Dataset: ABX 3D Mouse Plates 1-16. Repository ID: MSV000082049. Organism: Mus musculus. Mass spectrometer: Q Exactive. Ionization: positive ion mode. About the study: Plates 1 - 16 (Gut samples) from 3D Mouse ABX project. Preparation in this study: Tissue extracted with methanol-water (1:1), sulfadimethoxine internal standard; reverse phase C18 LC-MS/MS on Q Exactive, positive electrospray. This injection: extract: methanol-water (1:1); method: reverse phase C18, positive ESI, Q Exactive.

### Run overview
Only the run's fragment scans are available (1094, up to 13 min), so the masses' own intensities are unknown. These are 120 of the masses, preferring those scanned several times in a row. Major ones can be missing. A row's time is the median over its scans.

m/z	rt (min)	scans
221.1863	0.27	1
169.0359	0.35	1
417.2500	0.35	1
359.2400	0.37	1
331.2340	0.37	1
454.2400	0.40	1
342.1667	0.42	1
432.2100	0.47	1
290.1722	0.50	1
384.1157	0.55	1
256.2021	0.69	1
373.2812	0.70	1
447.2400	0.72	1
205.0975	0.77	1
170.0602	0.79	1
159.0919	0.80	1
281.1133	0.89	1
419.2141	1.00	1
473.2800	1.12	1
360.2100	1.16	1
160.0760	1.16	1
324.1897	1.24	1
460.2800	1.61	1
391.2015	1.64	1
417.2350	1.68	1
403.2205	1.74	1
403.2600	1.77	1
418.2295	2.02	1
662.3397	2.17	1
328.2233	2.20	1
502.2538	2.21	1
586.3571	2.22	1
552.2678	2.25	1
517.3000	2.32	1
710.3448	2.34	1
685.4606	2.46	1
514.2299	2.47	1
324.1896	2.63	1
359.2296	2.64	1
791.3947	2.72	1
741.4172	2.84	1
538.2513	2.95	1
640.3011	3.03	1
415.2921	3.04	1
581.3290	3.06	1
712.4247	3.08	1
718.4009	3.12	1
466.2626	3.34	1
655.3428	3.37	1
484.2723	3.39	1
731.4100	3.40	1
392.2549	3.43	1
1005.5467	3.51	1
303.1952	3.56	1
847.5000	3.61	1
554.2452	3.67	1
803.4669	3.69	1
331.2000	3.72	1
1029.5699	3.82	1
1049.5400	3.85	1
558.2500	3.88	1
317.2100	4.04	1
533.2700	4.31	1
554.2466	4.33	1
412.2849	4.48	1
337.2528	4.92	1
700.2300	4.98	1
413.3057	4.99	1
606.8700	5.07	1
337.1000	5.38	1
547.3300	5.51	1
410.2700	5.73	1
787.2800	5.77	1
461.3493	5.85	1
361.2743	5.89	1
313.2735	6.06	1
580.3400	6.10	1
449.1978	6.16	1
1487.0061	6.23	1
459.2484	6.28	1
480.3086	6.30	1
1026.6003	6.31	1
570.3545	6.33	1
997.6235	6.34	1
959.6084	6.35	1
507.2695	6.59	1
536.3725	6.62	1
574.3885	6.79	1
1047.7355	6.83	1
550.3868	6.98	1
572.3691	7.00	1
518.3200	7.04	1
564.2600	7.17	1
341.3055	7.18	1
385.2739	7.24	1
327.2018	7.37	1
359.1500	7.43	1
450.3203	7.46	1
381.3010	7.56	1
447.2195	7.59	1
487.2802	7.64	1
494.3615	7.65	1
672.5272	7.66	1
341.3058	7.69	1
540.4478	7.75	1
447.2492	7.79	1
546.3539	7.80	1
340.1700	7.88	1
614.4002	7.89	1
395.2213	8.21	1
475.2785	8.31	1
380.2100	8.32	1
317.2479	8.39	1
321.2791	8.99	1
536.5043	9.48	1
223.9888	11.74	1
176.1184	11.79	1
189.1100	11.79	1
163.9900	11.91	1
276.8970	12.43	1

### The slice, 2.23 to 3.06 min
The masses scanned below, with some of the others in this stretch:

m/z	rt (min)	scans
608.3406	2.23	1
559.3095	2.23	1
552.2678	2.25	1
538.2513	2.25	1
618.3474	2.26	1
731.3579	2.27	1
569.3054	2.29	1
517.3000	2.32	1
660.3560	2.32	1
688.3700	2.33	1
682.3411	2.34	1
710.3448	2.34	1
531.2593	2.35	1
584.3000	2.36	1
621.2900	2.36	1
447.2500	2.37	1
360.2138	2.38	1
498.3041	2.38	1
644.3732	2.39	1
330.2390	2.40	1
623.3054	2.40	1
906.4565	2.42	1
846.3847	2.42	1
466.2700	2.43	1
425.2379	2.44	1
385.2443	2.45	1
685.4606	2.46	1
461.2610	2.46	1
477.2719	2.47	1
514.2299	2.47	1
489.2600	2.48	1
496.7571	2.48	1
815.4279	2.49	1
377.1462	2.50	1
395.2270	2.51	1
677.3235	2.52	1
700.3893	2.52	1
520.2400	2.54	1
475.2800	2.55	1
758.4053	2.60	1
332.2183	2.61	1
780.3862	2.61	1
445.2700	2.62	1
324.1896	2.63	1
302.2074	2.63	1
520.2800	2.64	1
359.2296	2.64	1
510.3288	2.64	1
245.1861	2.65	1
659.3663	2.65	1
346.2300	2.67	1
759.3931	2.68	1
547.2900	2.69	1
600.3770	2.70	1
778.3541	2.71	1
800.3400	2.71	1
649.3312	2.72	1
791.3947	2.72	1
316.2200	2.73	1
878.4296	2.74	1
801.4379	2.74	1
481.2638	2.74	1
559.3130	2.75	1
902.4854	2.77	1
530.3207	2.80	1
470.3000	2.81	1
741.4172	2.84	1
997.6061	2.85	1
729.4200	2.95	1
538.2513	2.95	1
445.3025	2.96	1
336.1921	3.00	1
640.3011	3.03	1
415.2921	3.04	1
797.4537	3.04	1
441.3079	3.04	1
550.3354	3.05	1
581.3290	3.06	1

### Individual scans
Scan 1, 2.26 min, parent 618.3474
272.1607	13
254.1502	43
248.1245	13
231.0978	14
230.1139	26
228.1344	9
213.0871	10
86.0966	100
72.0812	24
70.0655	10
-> Best ion formula, uncertain: C26H48N7O10+. Estimated probability 0.75.
Annotated peaks:
  m/z 272.1607 C12H22N3O4+
  m/z 254.1502 C12H20N3O3+
  m/z 248.1245 C9H18N3O5+
  m/z 231.0978 C9H15N2O5+
  m/z 230.1139 C9H16N3O4+
  m/z 228.1344 C10H18N3O3+
  m/z 213.0871 C9H13N2O4+
  m/z 86.0966 C5H12N+
  m/z 72.0812 C4H10N+
  m/z 70.0655 C4H8N+
Ranked candidates for C26H47N7O10 [M+H]+:
  CC(C)CC(NC(=O)C(NC(=O)CN)C(C)O)C(=O)NC(C(=O)NC(CCC(N)=O)C(=O)NC(C(=O)O)C(C)O)C(C)C (in silico), p=0.12
  other, p=0.88

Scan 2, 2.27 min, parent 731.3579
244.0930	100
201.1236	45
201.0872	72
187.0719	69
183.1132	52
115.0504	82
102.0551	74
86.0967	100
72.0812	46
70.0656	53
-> Likely formula C30H50N8O13 ([M+H]+, ion C30H51N8O13+). Estimated probability 0.84.
Annotated peaks:
  m/z 244.0930 C9H14N3O5+
  m/z 201.1236 C9H17N2O3+
  m/z 201.0872 C8H13N2O4+
  m/z 187.0719 C7H11N2O4+
  m/z 183.1132 C9H15N2O2+
  m/z 115.0504 C4H7N2O2+
  m/z 102.0551 C4H8NO2+
  m/z 86.0967 C5H12N+
  m/z 72.0812 C4H10N+
  m/z 70.0656 C4H8N+

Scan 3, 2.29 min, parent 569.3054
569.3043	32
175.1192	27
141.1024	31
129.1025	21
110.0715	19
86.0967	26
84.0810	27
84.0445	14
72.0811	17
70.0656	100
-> Composition C24H41N8O8+; not identified further. This scan alone may not settle the call. Estimated probability 0.92.
Annotated peaks:
  m/z 569.3043 precursor
  m/z 175.1192 C6H15N4O2+
  m/z 141.1024 C7H13N2O+
  m/z 110.0715 C5H8N3+
  m/z 86.0967 C5H12N+
  m/z 84.0810 C5H10N+
  m/z 84.0445 C4H6NO+
  m/z 72.0811 C4H10N+
  m/z 70.0656 C4H8N+

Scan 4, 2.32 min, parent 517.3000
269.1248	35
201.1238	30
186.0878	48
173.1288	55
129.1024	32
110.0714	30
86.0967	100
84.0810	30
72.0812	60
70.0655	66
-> Likely formula C22H40N6O8 ([M+H]+, ion C22H41N6O8+). This scan alone may not settle the call. Estimated probability 0.85.
Annotated peaks:
  m/z 201.1238 C9H17N2O3+
  m/z 186.0878 C7H12N3O3+
  m/z 173.1288 C8H17N2O2+
  m/z 110.0714 C5H8N3+
  m/z 86.0967 C5H12N+
  m/z 84.0810 C5H10N+
  m/z 72.0812 C4H10N+
  m/z 70.0655 C4H8N+

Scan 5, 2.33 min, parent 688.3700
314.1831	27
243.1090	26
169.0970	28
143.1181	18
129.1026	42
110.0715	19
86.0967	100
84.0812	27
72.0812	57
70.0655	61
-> Low-mass fragments fit 143.1181 C7H15N2O+, 110.0715 C5H8N3+, 86.0967 C5H12N+, 84.0812 C5H10N+, 72.0812 C4H10N+, 70.0655 C4H8N+. Commonly read as 110.0715 (histidine immonium), 86.0967 (leucine or isoleucine immonium), 84.0812 (lysine or pipecolate immonium), though other structures fit.

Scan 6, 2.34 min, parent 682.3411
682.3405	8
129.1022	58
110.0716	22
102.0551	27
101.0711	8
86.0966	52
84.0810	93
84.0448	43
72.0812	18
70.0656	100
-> Likely formula C28H49N7O11 ([M+Na]+, ion C28H49N7NaO11+). Estimated probability 0.86. Likely class: Carboxylic acids and derivatives. Another ion of the same compound would help confirm this.
Annotated peaks:
  m/z 682.3405 precursor
  m/z 110.0716 C5H8N3+
  m/z 102.0551 C4H8NO2+
  m/z 101.0711 C4H9N2O+
  m/z 86.0966 C5H12N+
  m/z 84.0810 C5H10N+
  m/z 84.0448 C4H6NO+
  m/z 72.0812 C4H10N+
  m/z 70.0656 C4H8N+

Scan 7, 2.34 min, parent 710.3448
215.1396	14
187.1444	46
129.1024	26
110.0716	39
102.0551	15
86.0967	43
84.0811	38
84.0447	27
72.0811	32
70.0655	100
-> Low-mass fragments fit 110.0716 C5H8N3+, 102.0551 C4H8NO2+, 86.0967 C5H12N+, 84.0811 C5H10N+, 84.0447 C4H6NO+, 72.0811 C4H10N+, 70.0655 C4H8N+. Commonly read as 110.0716 (histidine immonium), 86.0967 (leucine or isoleucine immonium), 84.0811 (lysine or pipecolate immonium), though other structures fit.

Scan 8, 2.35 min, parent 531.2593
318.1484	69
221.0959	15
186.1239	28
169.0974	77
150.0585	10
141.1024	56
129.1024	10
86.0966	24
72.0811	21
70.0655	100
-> Best ion formula, uncertain: C22H39N6O7S+. Estimated probability 0.70.
Annotated peaks:
  m/z 186.1239 C8H16N3O2+
  m/z 169.0974 C8H13N2O2+
  m/z 150.0585 C5H12NO2S+
  m/z 141.1024 C7H13N2O+
  m/z 86.0966 C5H12N+
  m/z 72.0811 C4H10N+
  m/z 70.0655 C4H8N+
Ranked candidates for C22H38N6O7S [M+H]+:
  CSCCC(NC(=O)C(C)NC(=O)C1CCCN1C(=O)C(NC(=O)C(N)CC(N)=O)C(C)C)C(=O)O (in silico), p=0.17
  other, p=0.83

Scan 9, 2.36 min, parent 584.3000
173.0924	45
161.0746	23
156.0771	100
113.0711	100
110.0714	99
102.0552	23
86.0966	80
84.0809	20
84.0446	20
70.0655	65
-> Low-mass fragments fit 173.0924 C7H13N2O3+, 156.0771 C6H10N3O2+, 113.0711 C5H9N2O+, 110.0714 C5H8N3+, 102.0552 C4H8NO2+, 86.0966 C5H12N+, 84.0809 C5H10N+, 84.0446 C4H6NO+, 70.0655 C4H8N+. Commonly read as 110.0714 (histidine immonium), 86.0966 (leucine or isoleucine immonium), 84.0809 (lysine or pipecolate immonium), though other structures fit.

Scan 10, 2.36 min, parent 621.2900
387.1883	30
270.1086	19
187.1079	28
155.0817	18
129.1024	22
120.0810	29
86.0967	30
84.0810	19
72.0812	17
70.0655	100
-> Likely formula C28H40N6O10 ([M+H]+, ion C28H41N6O10+). This scan alone may not settle the call. Estimated probability 0.82.
Annotated peaks:
  m/z 387.1883 C16H27N4O7+
  m/z 270.1086 C11H16N3O5+
  m/z 187.1079 C8H15N2O3+
  m/z 155.0817 C7H11N2O2+
  m/z 120.0810 C8H10N+
  m/z 86.0967 C5H12N+
  m/z 84.0810 C5H10N+
  m/z 72.0812 C4H10N+
  m/z 70.0655 C4H8N+

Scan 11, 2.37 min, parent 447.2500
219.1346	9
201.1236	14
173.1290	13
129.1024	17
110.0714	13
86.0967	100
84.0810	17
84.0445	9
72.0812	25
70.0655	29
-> Candidate ion formulas, none certain: C24H35N2O6+ 0.57. Under C24H35N2O6+: fragment formulas: 219.1346 C9H19N2O4+, 201.1236 C9H17N2O3+, 173.1290 C8H17N2O2+, 86.0967 C5H12N+, 84.0810 C5H10N+, 84.0445 C4H6NO+, 72.0812 C4H10N+, 70.0655 C4H8N+.

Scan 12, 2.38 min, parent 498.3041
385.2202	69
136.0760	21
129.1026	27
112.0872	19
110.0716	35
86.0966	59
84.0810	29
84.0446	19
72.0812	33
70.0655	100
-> Low-mass fragments fit 136.0760 C8H10NO+, 112.0872 C5H10N3+, 110.0716 C5H8N3+, 86.0966 C5H12N+, 84.0810 C5H10N+, 84.0446 C4H6NO+, 72.0812 C4H10N+, 70.0655 C4H8N+. Commonly read as 136.0760 (tyrosine immonium), 110.0716 (histidine immonium), 86.0966 (leucine or isoleucine immonium), though other structures fit.

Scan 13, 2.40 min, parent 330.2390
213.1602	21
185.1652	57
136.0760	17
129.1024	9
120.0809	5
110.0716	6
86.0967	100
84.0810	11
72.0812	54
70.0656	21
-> Likely formula C16H31N3O4 ([M+H]+, ion C16H32N3O4+). Estimated probability 0.99.
Annotated peaks:
  m/z 213.1602 C11H21N2O2+
  m/z 185.1652 C10H21N2O+
  m/z 136.0760 C8H10NO+
  m/z 120.0809 C8H10N+
  m/z 110.0716 C5H8N3+
  m/z 86.0967 C5H12N+
  m/z 84.0810 C5H10N+
  m/z 72.0812 C4H10N+
  m/z 70.0656 C4H8N+
Ranked candidates for C16H31N3O4 [M+H]+:
  Leu-Val-Val, CC(C)CC(N)C(=O)NC(C(=O)NC(C(=O)O)C(C)C)C(C)C, p=0.11
  Ile-Val-Val, CCC(C)C(N)C(=O)NC(C(=O)NC(C(=O)O)C(C)C)C(C)C, p=0.05
  Val-Ile-Val, CCC(C)C(NC(=O)C(N)C(C)C)C(=O)NC(C(=O)O)C(C)C, p=0.05
  Val-Leu-Val, CC(C)CC(NC(=O)C(N)C(C)C)C(=O)NC(C(=O)O)C(C)C, p=0.03
  other, p=0.76

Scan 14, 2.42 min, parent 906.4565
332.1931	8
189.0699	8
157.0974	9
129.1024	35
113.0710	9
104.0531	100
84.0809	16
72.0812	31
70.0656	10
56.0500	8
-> Low-mass fragments fit 157.0974 C7H13N2O2+, 113.0710 C5H9N2O+, 84.0809 C5H10N+, 72.0812 C4H10N+, 70.0656 C4H8N+, 56.0500 C3H6N+. Commonly read as 84.0809 (lysine or pipecolate immonium), though other structures fit.

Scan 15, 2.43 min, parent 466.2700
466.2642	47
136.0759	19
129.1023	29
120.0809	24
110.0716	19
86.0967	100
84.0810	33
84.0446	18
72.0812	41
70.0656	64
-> Candidate ion formulas, none certain: C27H36N3O4+ 0.61. Top candidate: [M+H]+ of C27H35N3O4. Under C27H36N3O4+: peaks explained: 136.0759 C8H10NO+, 120.0809 C8H10N+, 110.0716 C5H8N3+, 86.0967 C5H12N+, 84.0810 C5H10N+, 84.0446 C4H6NO+, 72.0812 C4H10N+, 70.0656 C4H8N+.

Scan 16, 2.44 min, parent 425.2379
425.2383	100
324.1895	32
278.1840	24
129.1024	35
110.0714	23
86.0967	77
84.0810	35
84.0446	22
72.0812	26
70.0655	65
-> Best ion formula, uncertain: C18H34N4NaO6+. Estimated probability 0.53.
Annotated peaks:
  m/z 425.2383 precursor
  m/z 324.1895 C14H27N3NaO4+
  m/z 278.1840 C13H25N3NaO2+
  m/z 110.0714 C5H8N3+
  m/z 86.0967 C5H12N+
  m/z 84.0810 C5H10N+
  m/z 84.0446 C4H6NO+
  m/z 72.0812 C4H10N+
  m/z 70.0655 C4H8N+

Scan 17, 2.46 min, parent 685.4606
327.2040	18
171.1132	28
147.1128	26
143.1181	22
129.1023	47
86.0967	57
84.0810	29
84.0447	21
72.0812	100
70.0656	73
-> Likely formula C32H60N8O8 ([M+H]+, ion C32H61N8O8+). Estimated probability 0.81.
Annotated peaks:
  m/z 171.1132 C8H15N2O2+
  m/z 147.1128 C6H15N2O2+
  m/z 143.1181 C7H15N2O+
  m/z 86.0967 C5H12N+
  m/z 84.0810 C5H10N+
  m/z 84.0447 C4H6NO+
  m/z 72.0812 C4H10N+
  m/z 70.0656 C4H8N+

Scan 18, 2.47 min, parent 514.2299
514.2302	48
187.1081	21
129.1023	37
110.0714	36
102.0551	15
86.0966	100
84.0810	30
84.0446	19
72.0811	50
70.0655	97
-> Best ion formula, uncertain: C24H36NO11+. The call may need more than this one scan. Estimated probability 0.55.

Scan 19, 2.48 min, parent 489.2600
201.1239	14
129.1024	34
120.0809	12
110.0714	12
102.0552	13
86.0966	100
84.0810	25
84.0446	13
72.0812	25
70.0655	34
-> Candidate ion formulas, none certain: C26H37N2O7+ 0.62. Under C26H37N2O7+: fragments: 201.1239 C9H17N2O3+, 120.0809 C8H10N+, 102.0552 C4H8NO2+, 86.0966 C5H12N+, 84.0810 C5H10N+, 84.0446 C4H6NO+, 72.0812 C4H10N+, 70.0655 C4H8N+.

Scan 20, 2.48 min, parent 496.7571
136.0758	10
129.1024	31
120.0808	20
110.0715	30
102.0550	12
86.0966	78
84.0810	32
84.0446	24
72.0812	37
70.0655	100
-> Low-mass fragments fit 136.0758 C8H10NO+, 120.0808 C8H10N+, 110.0715 C5H8N3+, 102.0550 C4H8NO2+, 86.0966 C5H12N+, 84.0810 C5H10N+, 84.0446 C4H6NO+, 72.0812 C4H10N+, 70.0655 C4H8N+. Commonly read as 120.0808 (phenylalanine immonium), 110.0715 (histidine immonium), 86.0966 (leucine or isoleucine immonium), though other structures fit.

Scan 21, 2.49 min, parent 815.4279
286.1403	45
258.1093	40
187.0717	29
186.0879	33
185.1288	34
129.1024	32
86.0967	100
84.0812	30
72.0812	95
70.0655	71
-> Best ion formula, uncertain: C34H59N10O13+. Estimated probability 0.69.
Annotated peaks:
  m/z 286.1403 C12H20N3O5+
  m/z 187.0717 C7H11N2O4+
  m/z 186.0879 C7H12N3O3+
  m/z 185.1288 C9H17N2O2+
  m/z 86.0967 C5H12N+
  m/z 84.0812 C5H10N+
  m/z 72.0812 C4H10N+
  m/z 70.0655 C4H8N+

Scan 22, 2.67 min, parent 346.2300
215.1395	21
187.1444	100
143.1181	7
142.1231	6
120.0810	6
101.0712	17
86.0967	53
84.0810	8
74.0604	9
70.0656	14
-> Low-mass fragments fit 143.1181 C7H15N2O+, 142.1231 C8H16NO+, 120.0810 C8H10N+, 101.0712 C4H9N2O+, 86.0967 C5H12N+, 84.0810 C5H10N+, 74.0604 C3H8NO+, 70.0656 C4H8N+. Commonly read as 86.0967 (leucine or isoleucine immonium), though other structures fit.

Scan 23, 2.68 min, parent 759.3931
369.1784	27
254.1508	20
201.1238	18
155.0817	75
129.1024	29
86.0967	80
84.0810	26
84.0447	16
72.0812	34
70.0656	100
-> Low-mass fragments fit 155.0817 C7H11N2O2+, 86.0967 C5H12N+, 84.0810 C5H10N+, 84.0447 C4H6NO+, 72.0812 C4H10N+, 70.0656 C4H8N+. Commonly read as 86.0967 (leucine or isoleucine immonium), 84.0810 (lysine or pipecolate immonium), 84.0447 (glutamate or glutamine fragment), though other structures fit.

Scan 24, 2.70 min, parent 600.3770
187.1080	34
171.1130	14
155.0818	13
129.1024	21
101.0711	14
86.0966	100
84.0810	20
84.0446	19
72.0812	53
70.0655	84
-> Best ion formula, uncertain: C31H54NO10+. The call may need more than this one scan. Estimated probability 0.72.
Annotated peaks:
  m/z 86.0966 C5H12N+
  m/z 84.0810 C5H10N+
  m/z 84.0446 C4H6NO+
  m/z 72.0812 C4H10N+
  m/z 70.0655 C4H8N+
Ranked candidates for C31H53NO10 [M+H]+:
  epicoccamide C, CC(=O)OCC1OC(OCCCCCCCCCCCCCCC(C)C(O)=C2C(=O)C(C)N(C)C2=O)C(O)C(O)C1O, p=0.09
  Epicoccamide B, CC(=O)OC1C(O)C(CO)OC(OCCCCCCCCCCCCCCC(C)C(O)=C2C(=O)C(C)N(C)C2=O)C1O, p=0.05
  other, p=0.86

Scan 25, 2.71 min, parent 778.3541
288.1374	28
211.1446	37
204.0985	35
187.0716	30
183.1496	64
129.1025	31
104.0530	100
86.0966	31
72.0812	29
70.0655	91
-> Low-mass fragments fit 86.0966 C5H12N+, 72.0812 C4H10N+, 70.0655 C4H8N+. Commonly read as 86.0966 (leucine or isoleucine immonium), 70.0655 (proline immonium), though other structures fit.

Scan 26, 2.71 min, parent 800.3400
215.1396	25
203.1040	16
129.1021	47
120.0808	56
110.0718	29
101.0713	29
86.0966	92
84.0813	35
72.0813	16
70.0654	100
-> Low-mass fragments fit 120.0808 C8H10N+, 110.0718 C5H8N3+, 101.0713 C4H9N2O+, 86.0966 C5H12N+, 84.0813 C5H10N+, 72.0813 C4H10N+, 70.0654 C4H8N+. Commonly read as 120.0808 (phenylalanine immonium), 110.0718 (histidine immonium), 86.0966 (leucine or isoleucine immonium), though other structures fit.

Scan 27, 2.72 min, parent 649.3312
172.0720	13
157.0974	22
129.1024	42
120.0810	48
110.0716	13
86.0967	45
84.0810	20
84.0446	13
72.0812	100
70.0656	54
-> Likely formula C29H44N8O9 ([M+H]+, ion C29H45N8O9+). Estimated probability 0.84.
Annotated peaks:
  m/z 172.0720 C6H10N3O3+
  m/z 157.0974 C7H13N2O2+
  m/z 120.0810 C8H10N+
  m/z 110.0716 C5H8N3+
  m/z 86.0967 C5H12N+
  m/z 84.0810 C5H10N+
  m/z 84.0446 C4H6NO+
  m/z 72.0812 C4H10N+
  m/z 70.0656 C4H8N+

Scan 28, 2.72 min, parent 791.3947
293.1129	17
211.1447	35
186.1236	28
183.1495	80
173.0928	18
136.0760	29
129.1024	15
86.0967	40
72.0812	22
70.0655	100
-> Likely formula C36H54N8O12 ([M+H]+, ion C36H55N8O12+). Estimated probability 0.81.
Annotated peaks:
  m/z 211.1447 C11H19N2O2+
  m/z 186.1236 C8H16N3O2+
  m/z 183.1495 C10H19N2O+
  m/z 173.0928 C7H13N2O3+
  m/z 136.0760 C8H10NO+
  m/z 86.0967 C5H12N+
  m/z 72.0812 C4H10N+
  m/z 70.0655 C4H8N+

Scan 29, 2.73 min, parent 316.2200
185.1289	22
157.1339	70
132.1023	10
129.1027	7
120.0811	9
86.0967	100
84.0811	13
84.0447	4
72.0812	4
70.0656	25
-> Low-mass fragments fit 132.1023 C6H14NO2+, 86.0967 C5H12N+, 84.0811 C5H10N+, 70.0656 C4H8N+. Commonly read as 86.0967 (leucine or isoleucine immonium), 70.0656 (proline immonium), though other structures fit.

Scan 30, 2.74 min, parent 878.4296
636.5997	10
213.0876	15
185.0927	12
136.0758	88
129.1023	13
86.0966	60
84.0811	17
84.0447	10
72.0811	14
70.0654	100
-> Likely formula C39H59N9O14 ([M+H]+, ion C39H60N9O14+). Estimated probability 0.72.
Annotated peaks:
  m/z 213.0876 C9H13N2O4+
  m/z 185.0927 C8H13N2O3+
  m/z 136.0758 C8H10NO+
  m/z 86.0966 C5H12N+
  m/z 84.0811 C5H10N+
  m/z 84.0447 C4H6NO+
  m/z 72.0811 C4H10N+
  m/z 70.0654 C4H8N+

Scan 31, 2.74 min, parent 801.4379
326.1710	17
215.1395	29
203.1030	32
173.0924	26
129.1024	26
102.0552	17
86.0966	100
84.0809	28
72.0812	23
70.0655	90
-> Low-mass fragments fit 173.0924 C7H13N2O3+, 102.0552 C4H8NO2+, 86.0966 C5H12N+, 84.0809 C5H10N+, 72.0812 C4H10N+, 70.0655 C4H8N+. Commonly read as 86.0966 (leucine or isoleucine immonium), 84.0809 (lysine or pipecolate immonium), 70.0655 (proline immonium), though other structures fit.

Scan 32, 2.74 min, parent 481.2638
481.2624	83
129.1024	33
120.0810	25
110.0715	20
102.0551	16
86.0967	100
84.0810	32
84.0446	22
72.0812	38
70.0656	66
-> Low-mass fragments fit 120.0810 C8H10N+, 110.0715 C5H8N3+, 102.0551 C4H8NO2+, 86.0967 C5H12N+, 84.0810 C5H10N+, 84.0446 C4H6NO+, 72.0812 C4H10N+, 70.0656 C4H8N+. Commonly read as 120.0810 (phenylalanine immonium), 110.0715 (histidine immonium), 86.0967 (leucine or isoleucine immonium), though other structures fit.

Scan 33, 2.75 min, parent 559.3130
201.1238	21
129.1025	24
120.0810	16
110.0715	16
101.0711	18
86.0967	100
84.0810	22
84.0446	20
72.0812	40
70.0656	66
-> Low-mass fragments fit 120.0810 C8H10N+, 110.0715 C5H8N3+, 101.0711 C4H9N2O+, 86.0967 C5H12N+, 84.0810 C5H10N+, 84.0446 C4H6NO+, 72.0812 C4H10N+, 70.0656 C4H8N+. Commonly read as 120.0810 (phenylalanine immonium), 110.0715 (histidine immonium), 86.0967 (leucine or isoleucine immonium), though other structures fit. Candidate ion formulas, none certain: C29H43N4O7+ 0.17.

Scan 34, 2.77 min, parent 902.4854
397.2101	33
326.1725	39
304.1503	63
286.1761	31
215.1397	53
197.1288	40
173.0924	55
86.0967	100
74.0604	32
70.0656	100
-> Best ion formula, uncertain: C39H68N9O15+. Estimated probability 0.66.
Annotated peaks:
  m/z 304.1503 C12H22N3O6+
  m/z 286.1761 C13H24N3O4+
  m/z 215.1397 C10H19N2O3+
  m/z 197.1288 C10H17N2O2+
  m/z 173.0924 C7H13N2O3+
  m/z 86.0967 C5H12N+
  m/z 74.0604 C3H8NO+
  m/z 70.0656 C4H8N+

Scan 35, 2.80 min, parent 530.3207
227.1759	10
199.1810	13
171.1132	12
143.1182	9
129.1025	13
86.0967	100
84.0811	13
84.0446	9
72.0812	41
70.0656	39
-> Likely formula C24H43N5O8 ([M+H]+, ion C24H44N5O8+). This scan alone may not settle the call. Estimated probability 0.79.
Annotated peaks:
  m/z 227.1759 C12H23N2O2+
  m/z 199.1810 C11H23N2O+
  m/z 171.1132 C8H15N2O2+
  m/z 143.1182 C7H15N2O+
  m/z 86.0967 C5H12N+
  m/z 84.0811 C5H10N+
  m/z 84.0446 C4H6NO+
  m/z 72.0812 C4H10N+
  m/z 70.0656 C4H8N+

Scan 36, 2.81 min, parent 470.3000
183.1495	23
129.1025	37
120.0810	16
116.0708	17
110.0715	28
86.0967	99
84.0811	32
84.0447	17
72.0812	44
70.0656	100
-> Likely formula C22H39N5O6 ([M+H]+, ion C22H40N5O6+). This scan alone may not settle the call. Estimated probability 0.89.
Annotated peaks:
  m/z 183.1495 C10H19N2O+
  m/z 120.0810 C8H10N+
  m/z 116.0708 C5H10NO2+
  m/z 110.0715 C5H8N3+
  m/z 86.0967 C5H12N+
  m/z 84.0811 C5H10N+
  m/z 84.0447 C4H6NO+
  m/z 72.0812 C4H10N+
  m/z 70.0656 C4H8N+

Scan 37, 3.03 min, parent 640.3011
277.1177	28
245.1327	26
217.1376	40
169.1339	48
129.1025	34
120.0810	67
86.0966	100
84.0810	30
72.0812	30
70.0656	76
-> Composition C29H46N5O9S+; not identified further. Estimated probability 0.94.
Annotated peaks:
  m/z 277.1177 C12H15N5O3+•
  m/z 217.1376 C10H21N2OS+
  m/z 169.1339 C9H17N2O+
  m/z 120.0810 C8H10N+
  m/z 86.0966 C5H12N+
  m/z 84.0810 C5H10N+
  m/z 72.0812 C4H10N+
  m/z 70.0656 C4H8N+

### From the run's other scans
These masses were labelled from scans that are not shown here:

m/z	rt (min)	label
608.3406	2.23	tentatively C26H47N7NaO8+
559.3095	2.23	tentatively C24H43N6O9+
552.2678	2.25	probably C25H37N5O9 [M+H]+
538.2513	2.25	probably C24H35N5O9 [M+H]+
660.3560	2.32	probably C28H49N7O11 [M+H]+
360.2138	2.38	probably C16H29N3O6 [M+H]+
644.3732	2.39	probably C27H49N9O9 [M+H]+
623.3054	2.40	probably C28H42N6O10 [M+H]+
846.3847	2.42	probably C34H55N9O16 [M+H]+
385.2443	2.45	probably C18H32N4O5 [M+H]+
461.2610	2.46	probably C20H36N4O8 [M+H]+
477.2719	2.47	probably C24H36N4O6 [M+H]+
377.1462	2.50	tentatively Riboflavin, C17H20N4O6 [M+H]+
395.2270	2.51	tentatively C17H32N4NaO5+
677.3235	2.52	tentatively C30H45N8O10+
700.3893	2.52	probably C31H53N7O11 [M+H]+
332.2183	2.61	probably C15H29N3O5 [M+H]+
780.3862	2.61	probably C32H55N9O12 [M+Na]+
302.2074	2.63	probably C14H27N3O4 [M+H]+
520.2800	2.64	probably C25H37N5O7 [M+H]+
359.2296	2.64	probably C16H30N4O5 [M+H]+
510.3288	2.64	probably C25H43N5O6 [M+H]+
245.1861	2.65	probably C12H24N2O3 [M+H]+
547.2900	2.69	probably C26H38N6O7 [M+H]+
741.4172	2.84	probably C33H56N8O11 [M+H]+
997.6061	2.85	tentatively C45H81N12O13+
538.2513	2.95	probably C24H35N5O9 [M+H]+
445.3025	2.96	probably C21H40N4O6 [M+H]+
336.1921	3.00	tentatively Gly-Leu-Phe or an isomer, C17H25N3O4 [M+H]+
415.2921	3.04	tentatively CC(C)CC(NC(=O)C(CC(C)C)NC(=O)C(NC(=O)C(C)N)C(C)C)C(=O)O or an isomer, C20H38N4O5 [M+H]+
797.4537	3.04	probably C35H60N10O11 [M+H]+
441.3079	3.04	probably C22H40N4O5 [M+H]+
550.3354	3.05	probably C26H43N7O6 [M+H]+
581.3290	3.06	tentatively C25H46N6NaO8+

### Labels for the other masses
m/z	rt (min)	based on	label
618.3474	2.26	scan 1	tentatively C26H48N7O10+
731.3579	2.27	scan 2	probably C30H50N8O13 [M+H]+
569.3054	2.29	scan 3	probably C24H41N8O8+
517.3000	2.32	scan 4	probably C22H40N6O8 [M+H]+
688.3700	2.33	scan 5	unassigned
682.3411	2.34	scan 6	probably C28H49N7O11 [M+Na]+
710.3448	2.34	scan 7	unassigned
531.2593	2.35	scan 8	tentatively C22H39N6O7S+
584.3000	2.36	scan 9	unassigned
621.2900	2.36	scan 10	probably C28H40N6O10 [M+H]+
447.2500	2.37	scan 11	unassigned
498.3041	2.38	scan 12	unassigned
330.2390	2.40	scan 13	probably C16H31N3O4 [M+H]+
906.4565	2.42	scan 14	unassigned
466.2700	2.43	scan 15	unassigned
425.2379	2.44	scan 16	tentatively C18H34N4NaO6+
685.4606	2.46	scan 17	probably C32H60N8O8 [M+H]+
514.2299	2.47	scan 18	tentatively C24H36NO11+
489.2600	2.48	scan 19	unassigned
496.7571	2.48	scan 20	unassigned
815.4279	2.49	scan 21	tentatively C34H59N10O13+
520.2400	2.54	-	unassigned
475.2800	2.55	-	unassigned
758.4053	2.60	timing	probably [M+H]+ of the molecule that gives 780.3862 (C32H55N9O12)
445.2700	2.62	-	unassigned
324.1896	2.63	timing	probably [M+Na]+ of the molecule that gives 302.2074 (C14H27N3O4)
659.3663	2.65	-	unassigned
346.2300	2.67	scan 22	unassigned
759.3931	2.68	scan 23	unassigned
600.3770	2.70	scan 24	tentatively C31H54NO10+
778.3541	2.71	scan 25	unassigned
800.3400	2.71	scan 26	unassigned
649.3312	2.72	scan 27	probably C29H44N8O9 [M+H]+
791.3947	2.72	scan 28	probably C36H54N8O12 [M+H]+
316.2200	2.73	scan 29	unassigned
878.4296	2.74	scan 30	probably C39H59N9O14 [M+H]+
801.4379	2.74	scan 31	unassigned
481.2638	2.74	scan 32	unassigned
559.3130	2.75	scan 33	unassigned
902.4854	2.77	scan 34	tentatively C39H68N9O15+
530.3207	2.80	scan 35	probably C24H43N5O8 [M+H]+
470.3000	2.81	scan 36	probably C22H39N5O6 [M+H]+
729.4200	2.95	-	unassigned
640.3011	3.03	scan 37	C29H46N5O9S+

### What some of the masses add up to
- At 2.61 min, 2 masses probably come from one molecule, C32H55N9O12: 780.3862 [M+Na]+ and 758.4053 [M+H]+.
- At 2.63 min, 2 masses probably come from one molecule, C14H27N3O4: 302.2074 [M+H]+ and 324.1896 [M+Na]+.